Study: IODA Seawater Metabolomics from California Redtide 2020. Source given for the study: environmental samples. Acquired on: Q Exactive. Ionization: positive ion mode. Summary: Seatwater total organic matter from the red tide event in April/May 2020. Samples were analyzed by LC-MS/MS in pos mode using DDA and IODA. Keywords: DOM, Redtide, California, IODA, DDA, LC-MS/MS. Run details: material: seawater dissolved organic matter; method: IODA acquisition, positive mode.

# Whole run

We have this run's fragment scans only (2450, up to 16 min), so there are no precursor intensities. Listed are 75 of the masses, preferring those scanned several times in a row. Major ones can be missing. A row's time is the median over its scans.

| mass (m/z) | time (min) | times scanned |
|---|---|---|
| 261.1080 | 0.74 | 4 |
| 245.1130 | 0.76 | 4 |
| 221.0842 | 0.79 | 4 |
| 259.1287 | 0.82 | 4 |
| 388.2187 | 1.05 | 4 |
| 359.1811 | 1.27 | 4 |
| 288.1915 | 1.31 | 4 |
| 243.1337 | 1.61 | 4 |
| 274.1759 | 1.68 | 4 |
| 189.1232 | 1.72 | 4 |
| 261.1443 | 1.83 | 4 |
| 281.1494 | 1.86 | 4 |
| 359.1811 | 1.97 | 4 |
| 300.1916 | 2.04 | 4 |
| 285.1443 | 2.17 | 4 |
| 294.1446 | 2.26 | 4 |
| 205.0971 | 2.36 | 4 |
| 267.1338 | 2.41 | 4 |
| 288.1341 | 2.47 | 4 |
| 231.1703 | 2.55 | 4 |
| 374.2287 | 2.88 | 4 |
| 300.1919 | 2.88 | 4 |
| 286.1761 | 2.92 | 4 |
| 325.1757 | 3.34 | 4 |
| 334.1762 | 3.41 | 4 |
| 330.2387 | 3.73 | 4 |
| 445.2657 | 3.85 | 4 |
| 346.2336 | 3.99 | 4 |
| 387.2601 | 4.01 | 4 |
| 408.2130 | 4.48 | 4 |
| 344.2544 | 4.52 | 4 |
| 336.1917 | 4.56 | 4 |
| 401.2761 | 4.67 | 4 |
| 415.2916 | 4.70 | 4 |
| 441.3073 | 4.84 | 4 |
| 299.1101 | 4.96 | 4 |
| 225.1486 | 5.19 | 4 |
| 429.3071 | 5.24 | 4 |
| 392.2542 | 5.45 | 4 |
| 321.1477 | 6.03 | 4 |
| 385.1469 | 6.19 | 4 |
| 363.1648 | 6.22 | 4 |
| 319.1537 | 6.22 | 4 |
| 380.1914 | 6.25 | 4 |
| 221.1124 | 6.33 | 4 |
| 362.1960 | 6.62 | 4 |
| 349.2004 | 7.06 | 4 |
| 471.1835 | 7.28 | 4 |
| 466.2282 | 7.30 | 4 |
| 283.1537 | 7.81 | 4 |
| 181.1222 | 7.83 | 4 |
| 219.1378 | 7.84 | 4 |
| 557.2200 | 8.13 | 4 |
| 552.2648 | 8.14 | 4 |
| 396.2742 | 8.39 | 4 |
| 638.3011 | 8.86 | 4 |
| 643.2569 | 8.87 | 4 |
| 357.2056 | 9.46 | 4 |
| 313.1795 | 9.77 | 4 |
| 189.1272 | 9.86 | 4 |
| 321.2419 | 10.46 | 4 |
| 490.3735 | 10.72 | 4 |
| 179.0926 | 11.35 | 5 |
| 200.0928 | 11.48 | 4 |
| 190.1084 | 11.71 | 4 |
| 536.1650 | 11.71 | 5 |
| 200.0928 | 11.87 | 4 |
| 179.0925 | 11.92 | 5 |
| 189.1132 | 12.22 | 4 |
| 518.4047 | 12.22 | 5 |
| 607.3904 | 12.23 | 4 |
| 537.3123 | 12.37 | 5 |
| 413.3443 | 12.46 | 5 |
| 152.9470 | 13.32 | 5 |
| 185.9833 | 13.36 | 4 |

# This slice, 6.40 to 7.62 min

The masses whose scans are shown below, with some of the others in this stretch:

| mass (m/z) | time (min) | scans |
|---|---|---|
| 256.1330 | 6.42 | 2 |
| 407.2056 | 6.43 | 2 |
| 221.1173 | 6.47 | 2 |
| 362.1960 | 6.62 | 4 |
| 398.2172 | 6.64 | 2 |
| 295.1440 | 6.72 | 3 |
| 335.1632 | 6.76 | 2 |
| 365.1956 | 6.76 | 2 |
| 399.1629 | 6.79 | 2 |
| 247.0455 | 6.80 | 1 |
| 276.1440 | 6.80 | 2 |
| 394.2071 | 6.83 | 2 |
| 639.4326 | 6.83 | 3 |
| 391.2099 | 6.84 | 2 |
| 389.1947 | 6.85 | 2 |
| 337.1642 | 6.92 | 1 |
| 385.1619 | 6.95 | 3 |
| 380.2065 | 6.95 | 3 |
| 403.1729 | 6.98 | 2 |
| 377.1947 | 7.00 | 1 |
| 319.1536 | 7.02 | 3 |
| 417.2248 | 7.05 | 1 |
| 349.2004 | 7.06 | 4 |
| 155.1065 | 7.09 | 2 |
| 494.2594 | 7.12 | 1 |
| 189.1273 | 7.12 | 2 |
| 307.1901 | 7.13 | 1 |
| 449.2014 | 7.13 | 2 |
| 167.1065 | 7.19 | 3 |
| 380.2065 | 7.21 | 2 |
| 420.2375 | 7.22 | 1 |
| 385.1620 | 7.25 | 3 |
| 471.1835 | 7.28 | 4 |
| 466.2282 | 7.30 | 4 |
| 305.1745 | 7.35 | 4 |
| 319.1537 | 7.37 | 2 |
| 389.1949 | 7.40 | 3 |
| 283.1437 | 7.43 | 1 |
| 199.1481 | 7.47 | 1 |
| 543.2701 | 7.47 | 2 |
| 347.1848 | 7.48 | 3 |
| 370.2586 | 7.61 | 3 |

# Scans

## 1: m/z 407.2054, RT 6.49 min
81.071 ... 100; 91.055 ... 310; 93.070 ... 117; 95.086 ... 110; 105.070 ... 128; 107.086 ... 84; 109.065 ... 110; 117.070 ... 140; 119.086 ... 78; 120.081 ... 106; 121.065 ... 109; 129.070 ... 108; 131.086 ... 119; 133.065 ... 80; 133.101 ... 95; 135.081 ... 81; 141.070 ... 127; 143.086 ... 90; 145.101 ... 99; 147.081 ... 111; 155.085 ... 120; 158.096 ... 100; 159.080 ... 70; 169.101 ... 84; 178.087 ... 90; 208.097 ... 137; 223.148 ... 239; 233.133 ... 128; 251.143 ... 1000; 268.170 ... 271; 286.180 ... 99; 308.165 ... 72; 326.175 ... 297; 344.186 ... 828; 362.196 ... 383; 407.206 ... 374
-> Small ions: 155.085 C12H11+, 141.070 C11H9+, 117.070 C9H9+, 105.070 C8H9+, 91.055 C7H7+. Commonly read as 91.055 (benzyl or tropylium), though other structures fit.

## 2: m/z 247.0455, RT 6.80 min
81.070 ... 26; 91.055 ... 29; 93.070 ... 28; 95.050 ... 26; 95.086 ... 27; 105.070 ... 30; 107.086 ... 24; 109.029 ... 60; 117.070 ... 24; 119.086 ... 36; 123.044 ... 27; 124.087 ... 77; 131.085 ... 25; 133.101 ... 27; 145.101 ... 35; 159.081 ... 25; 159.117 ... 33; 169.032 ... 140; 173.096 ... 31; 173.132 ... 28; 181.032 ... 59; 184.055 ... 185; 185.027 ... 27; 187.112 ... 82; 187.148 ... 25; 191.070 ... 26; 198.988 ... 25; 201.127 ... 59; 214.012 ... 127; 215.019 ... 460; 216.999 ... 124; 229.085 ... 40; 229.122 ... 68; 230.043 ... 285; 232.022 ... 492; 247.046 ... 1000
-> C10H15O3S2+; most likely C10H14O3S2 as [M+H]+. No structure assigned. (p = 0.95).
Candidates for C10H14O3S2 [M+H]+, with the chance of each: COc1cc([S+](C)[O-])c(OC)cc1SC (in silico) 0.16 | something else 0.84

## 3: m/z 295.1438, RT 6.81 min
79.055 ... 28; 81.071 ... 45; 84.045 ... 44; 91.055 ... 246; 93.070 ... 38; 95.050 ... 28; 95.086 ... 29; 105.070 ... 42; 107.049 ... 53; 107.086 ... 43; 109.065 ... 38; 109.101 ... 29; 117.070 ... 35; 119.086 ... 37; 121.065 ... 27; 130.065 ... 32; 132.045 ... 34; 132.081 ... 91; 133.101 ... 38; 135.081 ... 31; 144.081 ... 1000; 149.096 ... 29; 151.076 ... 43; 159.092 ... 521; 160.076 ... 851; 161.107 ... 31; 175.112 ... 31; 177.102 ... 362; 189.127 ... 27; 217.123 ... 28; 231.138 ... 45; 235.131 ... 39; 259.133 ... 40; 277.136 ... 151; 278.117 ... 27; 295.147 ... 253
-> C18H19N2O2+; most likely C18H18N2O2 as [M+H]+. No structure assigned. (p = 0.98)

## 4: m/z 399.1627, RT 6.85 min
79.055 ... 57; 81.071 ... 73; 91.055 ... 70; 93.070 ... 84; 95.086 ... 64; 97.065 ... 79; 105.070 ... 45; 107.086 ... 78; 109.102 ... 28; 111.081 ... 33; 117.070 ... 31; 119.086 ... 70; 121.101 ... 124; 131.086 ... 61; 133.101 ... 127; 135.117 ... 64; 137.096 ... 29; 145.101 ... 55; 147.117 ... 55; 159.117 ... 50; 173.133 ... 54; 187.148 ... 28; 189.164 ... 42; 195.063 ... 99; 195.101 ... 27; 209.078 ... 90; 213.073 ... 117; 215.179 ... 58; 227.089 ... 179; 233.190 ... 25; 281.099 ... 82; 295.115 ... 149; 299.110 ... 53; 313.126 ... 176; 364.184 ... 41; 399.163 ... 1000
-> C17H28NaO9+; most likely C17H28O9 as [M+Na]+. No structure assigned. (p = 0.95). Likely class: Carboxylic acids and derivatives.
Candidates for C17H28O9 [M+Na]+, with the chance of each: COC(=O)CC(C)OC(=O)CC(C)OC(=O)CC(C)OC(=O)CC(C)O (in silico) 0.10 | something else 0.90

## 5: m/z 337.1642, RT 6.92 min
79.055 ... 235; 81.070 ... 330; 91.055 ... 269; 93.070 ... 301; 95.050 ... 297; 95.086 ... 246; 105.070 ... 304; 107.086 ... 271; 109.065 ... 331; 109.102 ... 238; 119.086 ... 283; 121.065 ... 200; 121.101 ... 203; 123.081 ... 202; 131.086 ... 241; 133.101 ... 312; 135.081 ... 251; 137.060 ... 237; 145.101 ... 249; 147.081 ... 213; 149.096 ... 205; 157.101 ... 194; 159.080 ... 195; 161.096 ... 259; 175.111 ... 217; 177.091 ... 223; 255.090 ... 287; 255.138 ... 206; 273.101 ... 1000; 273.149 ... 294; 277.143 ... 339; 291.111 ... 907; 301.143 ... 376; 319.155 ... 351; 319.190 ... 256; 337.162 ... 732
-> Neutral losses: H2O to 319.155, 2 H2O to 301.143, C2H4O2 to 277.143, CH2O2 + H2O to 273.149. Small ions: 109.065 C7H9O+, 105.070 C8H9+, 95.050 C6H7O+, 93.070 C7H9+, 81.070 C6H9+.

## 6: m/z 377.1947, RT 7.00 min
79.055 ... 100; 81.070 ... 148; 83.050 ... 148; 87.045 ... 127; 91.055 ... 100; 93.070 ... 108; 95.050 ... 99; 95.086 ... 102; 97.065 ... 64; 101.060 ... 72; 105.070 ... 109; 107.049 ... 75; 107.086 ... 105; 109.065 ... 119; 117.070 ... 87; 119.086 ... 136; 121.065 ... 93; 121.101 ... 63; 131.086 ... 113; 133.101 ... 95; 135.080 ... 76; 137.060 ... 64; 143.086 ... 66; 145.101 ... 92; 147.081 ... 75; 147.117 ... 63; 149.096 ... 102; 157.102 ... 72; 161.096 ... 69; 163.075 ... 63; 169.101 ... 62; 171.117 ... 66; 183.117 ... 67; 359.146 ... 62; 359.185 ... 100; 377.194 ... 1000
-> The ion is C21H29O6+. (p = 0.99)

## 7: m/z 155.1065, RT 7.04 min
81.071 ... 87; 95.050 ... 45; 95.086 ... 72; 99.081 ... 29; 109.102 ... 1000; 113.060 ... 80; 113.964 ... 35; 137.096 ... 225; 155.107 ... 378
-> C9H15O2+; most likely C9H14O2 as [M+H]+. No structure assigned. (p = 0.97).
Candidates for C9H14O2 [M+H]+, with the chance of each: 2-nonen-4-olide, CCCCCC1C=CC(=O)O1 0.43 | 2-butan-2-yl-2,3-dihydropyran-6-one, CCC(C)C1CC=CC(=O)O1 0.05 | 2-butyl-3-methyl-2H-furan-5-one, CCCCC1OC(=O)C=C1C 0.03 | something else 0.49

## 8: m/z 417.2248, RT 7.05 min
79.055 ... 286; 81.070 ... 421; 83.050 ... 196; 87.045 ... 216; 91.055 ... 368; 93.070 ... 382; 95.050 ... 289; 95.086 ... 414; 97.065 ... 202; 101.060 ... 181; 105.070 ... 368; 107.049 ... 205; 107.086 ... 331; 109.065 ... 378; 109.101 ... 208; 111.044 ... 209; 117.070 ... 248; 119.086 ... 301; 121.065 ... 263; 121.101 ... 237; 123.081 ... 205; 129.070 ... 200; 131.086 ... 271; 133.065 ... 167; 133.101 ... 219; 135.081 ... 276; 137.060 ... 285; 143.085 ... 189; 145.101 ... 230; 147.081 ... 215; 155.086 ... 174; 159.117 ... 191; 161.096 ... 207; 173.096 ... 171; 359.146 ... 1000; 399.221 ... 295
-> Small ions: 109.065 C7H9O+, 105.070 C8H9+, 95.086 C7H11+, 93.070 C7H9+, 81.070 C6H9+.

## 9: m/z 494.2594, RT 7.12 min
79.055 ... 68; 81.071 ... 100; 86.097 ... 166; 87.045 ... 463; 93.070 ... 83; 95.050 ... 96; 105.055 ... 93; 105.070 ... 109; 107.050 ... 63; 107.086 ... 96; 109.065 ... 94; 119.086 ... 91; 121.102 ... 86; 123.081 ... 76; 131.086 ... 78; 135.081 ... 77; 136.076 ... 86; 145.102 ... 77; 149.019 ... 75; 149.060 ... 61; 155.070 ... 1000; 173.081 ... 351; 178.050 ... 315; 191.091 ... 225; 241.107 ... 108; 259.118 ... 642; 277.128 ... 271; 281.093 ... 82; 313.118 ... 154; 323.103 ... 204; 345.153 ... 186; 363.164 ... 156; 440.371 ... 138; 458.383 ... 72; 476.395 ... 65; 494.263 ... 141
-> The ion is C22H40NO11+. (p = 0.94)

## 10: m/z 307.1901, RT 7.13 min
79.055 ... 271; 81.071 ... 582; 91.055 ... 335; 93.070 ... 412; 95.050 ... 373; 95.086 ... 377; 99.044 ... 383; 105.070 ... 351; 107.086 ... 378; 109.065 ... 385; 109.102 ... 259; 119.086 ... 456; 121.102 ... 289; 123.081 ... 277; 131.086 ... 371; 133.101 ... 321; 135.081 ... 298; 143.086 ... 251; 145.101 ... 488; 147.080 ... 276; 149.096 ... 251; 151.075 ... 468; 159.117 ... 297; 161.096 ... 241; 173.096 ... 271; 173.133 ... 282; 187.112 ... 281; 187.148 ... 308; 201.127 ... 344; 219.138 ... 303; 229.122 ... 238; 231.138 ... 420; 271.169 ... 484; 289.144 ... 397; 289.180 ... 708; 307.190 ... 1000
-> The ion is C18H27O4+. (p = 0.99)

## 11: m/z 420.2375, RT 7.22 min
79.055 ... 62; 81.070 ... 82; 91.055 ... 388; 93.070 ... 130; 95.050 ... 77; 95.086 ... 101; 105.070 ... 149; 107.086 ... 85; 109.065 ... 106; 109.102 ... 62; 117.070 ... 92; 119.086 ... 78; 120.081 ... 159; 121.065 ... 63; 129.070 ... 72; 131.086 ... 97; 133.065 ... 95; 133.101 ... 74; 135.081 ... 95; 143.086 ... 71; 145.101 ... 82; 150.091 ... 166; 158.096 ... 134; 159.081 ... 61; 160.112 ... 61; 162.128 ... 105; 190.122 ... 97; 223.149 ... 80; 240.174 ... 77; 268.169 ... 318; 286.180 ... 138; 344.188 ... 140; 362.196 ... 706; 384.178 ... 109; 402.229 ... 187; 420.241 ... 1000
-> C23H34NO6+; most likely C23H33NO6 as [M+H]+. No structure assigned. (p = 0.88)

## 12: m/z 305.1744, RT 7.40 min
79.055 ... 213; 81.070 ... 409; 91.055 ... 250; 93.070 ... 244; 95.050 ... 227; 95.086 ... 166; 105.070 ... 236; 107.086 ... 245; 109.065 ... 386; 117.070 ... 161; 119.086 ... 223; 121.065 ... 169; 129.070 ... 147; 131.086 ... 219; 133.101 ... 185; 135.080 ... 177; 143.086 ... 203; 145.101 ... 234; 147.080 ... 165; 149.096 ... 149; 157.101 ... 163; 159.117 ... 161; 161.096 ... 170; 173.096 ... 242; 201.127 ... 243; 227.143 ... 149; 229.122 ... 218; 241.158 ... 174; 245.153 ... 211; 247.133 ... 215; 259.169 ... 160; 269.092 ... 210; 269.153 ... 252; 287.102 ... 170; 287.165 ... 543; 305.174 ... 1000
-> Level 3: related to the [M+H-2H2O]+ ion of Dihydroartemisinin, CC1CCC2C(C)C(O)OC3OC4(C)CCC1C32OO4, with +C3H4O (+56.0262 Da). Ion formula C18H25O4+. Treat the relationship as a lead only.

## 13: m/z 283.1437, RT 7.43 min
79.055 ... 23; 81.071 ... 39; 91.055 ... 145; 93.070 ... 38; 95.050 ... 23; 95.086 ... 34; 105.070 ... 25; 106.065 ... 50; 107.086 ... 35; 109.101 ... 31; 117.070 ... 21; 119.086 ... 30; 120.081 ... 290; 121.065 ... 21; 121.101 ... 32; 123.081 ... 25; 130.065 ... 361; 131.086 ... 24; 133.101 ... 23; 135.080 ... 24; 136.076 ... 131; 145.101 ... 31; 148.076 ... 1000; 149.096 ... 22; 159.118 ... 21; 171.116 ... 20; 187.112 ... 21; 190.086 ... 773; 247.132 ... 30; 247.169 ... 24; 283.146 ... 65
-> C17H19N2O2+; most likely C17H18N2O2 as [M+H]+. No structure assigned. (p = 0.98).
Candidates for C17H18N2O2 [M+H]+, with the chance of each: N-phenyl-3-[(2-phenylacetyl)amino]propanamide, O=C(Cc1ccccc1)NCCC(=O)Nc1ccccc1 0.06 | Nc1ccccc1C(=O)CCNC(=O)Cc1ccccc1 (in silico) 0.04 | something else 0.90

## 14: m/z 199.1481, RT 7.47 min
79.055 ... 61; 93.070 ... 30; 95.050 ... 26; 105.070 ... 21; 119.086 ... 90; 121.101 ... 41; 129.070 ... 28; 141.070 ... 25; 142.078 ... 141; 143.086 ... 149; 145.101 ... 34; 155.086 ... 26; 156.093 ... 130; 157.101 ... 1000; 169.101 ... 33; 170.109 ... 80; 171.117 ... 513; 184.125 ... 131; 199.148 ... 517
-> The ion is C15H19+. (p = 1.00)

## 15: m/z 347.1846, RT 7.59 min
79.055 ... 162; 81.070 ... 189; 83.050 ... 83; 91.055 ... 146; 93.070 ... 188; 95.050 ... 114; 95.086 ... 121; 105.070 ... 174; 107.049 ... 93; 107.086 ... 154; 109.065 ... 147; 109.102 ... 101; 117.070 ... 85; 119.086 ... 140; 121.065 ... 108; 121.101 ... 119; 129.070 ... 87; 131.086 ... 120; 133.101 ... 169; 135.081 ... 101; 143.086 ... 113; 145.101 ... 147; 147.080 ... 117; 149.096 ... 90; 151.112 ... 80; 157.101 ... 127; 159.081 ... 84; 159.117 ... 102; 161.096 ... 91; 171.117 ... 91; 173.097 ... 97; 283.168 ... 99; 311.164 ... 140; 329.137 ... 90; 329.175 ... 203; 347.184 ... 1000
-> Level 3: related to the [M+H]+ ion of 5-[2-(furan-3-yl)ethyl]-8a-(hydroxymethyl)-5,6-dimethyl-3,4,4a,6,7,8-hexahydronaphthalene-1-carboxylic acid, CC1CCC2(CO)C(C(=O)O)=CCCC2C1(C)CCc1ccoc1, with +O -H2 (+13.9793 Da). Ion C20H27O5+, neutral C20H26O5. The formula is firmer than the structure.

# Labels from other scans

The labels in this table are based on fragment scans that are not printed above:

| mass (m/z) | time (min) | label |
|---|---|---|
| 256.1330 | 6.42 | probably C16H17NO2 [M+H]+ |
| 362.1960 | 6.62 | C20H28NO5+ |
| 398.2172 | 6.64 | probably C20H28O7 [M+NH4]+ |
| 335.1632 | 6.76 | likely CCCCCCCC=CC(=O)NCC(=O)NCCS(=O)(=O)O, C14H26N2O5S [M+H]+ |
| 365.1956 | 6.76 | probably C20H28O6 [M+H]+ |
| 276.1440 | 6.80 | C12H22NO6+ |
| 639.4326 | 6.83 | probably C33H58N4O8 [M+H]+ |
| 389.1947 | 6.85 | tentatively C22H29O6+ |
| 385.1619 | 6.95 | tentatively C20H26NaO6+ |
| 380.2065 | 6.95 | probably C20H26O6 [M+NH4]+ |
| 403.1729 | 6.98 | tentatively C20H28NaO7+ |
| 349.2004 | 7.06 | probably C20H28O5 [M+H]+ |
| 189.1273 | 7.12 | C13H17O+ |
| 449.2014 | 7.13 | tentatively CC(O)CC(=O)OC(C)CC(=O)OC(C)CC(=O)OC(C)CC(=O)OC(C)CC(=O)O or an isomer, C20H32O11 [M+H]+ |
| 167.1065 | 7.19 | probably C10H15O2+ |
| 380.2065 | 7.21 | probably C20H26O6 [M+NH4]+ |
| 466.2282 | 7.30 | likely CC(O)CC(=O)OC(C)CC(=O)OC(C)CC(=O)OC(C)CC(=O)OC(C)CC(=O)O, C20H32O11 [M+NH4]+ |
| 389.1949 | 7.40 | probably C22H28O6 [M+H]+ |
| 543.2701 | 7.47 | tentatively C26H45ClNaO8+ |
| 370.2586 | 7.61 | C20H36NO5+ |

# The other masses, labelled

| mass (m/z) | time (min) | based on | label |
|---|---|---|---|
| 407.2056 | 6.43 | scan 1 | unlabelled |
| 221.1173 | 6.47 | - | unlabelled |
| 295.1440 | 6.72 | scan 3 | probably C18H18N2O2 [M+H]+ |
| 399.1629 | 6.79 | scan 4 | probably C17H28O9 [M+Na]+ |
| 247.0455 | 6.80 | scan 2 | probably C10H14O3S2 [M+H]+ |
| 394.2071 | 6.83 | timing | probably [M+NH4]+ of the molecule that gives 399.1629 (C17H28O9) |
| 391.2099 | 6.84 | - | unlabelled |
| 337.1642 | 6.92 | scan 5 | unlabelled |
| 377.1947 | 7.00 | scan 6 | C21H29O6+ |
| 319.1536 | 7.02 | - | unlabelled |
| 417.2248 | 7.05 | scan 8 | unlabelled |
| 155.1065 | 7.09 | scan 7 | probably C9H14O2 [M+H]+ |
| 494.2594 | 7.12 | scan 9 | C22H40NO11+ |
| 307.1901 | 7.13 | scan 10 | C18H27O4+ |
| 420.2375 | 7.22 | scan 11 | probably C23H33NO6 [M+H]+ |
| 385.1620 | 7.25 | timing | probably [M+Na]+ of the molecule that gives 380.2065 (C20H26O6) |
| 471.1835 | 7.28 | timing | probably [M+Na]+ of the molecule that gives 466.2282 (C20H32O11) |
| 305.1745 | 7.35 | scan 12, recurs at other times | C18H25O4+ (perhaps background, or a peak's tail) |
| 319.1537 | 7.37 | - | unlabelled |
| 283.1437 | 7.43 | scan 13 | probably C17H18N2O2 [M+H]+ |
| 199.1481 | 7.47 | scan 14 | C15H19+ |
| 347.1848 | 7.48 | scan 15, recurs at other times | probably C20H26O5 [M+H]+ (perhaps background, or a peak's tail) |

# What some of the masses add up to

- At 6.79 min, 2 masses probably come from one molecule, C17H28O9: 399.1629 [M+Na]+ and 394.2071 [M+NH4]+.
- At 7.21 min, 2 masses probably come from one molecule, C20H26O6: 380.2065 [M+NH4]+ and 385.1620 [M+Na]+.
- At 7.30 min, 2 masses probably come from one molecule, likely CC(O)CC(=O)OC(C)CC(=O)OC(C)CC(=O)OC(C)CC(=O)OC(C)CC(=O)O (C20H32O11): 466.2282 [M+NH4]+ and 471.1835 [M+Na]+.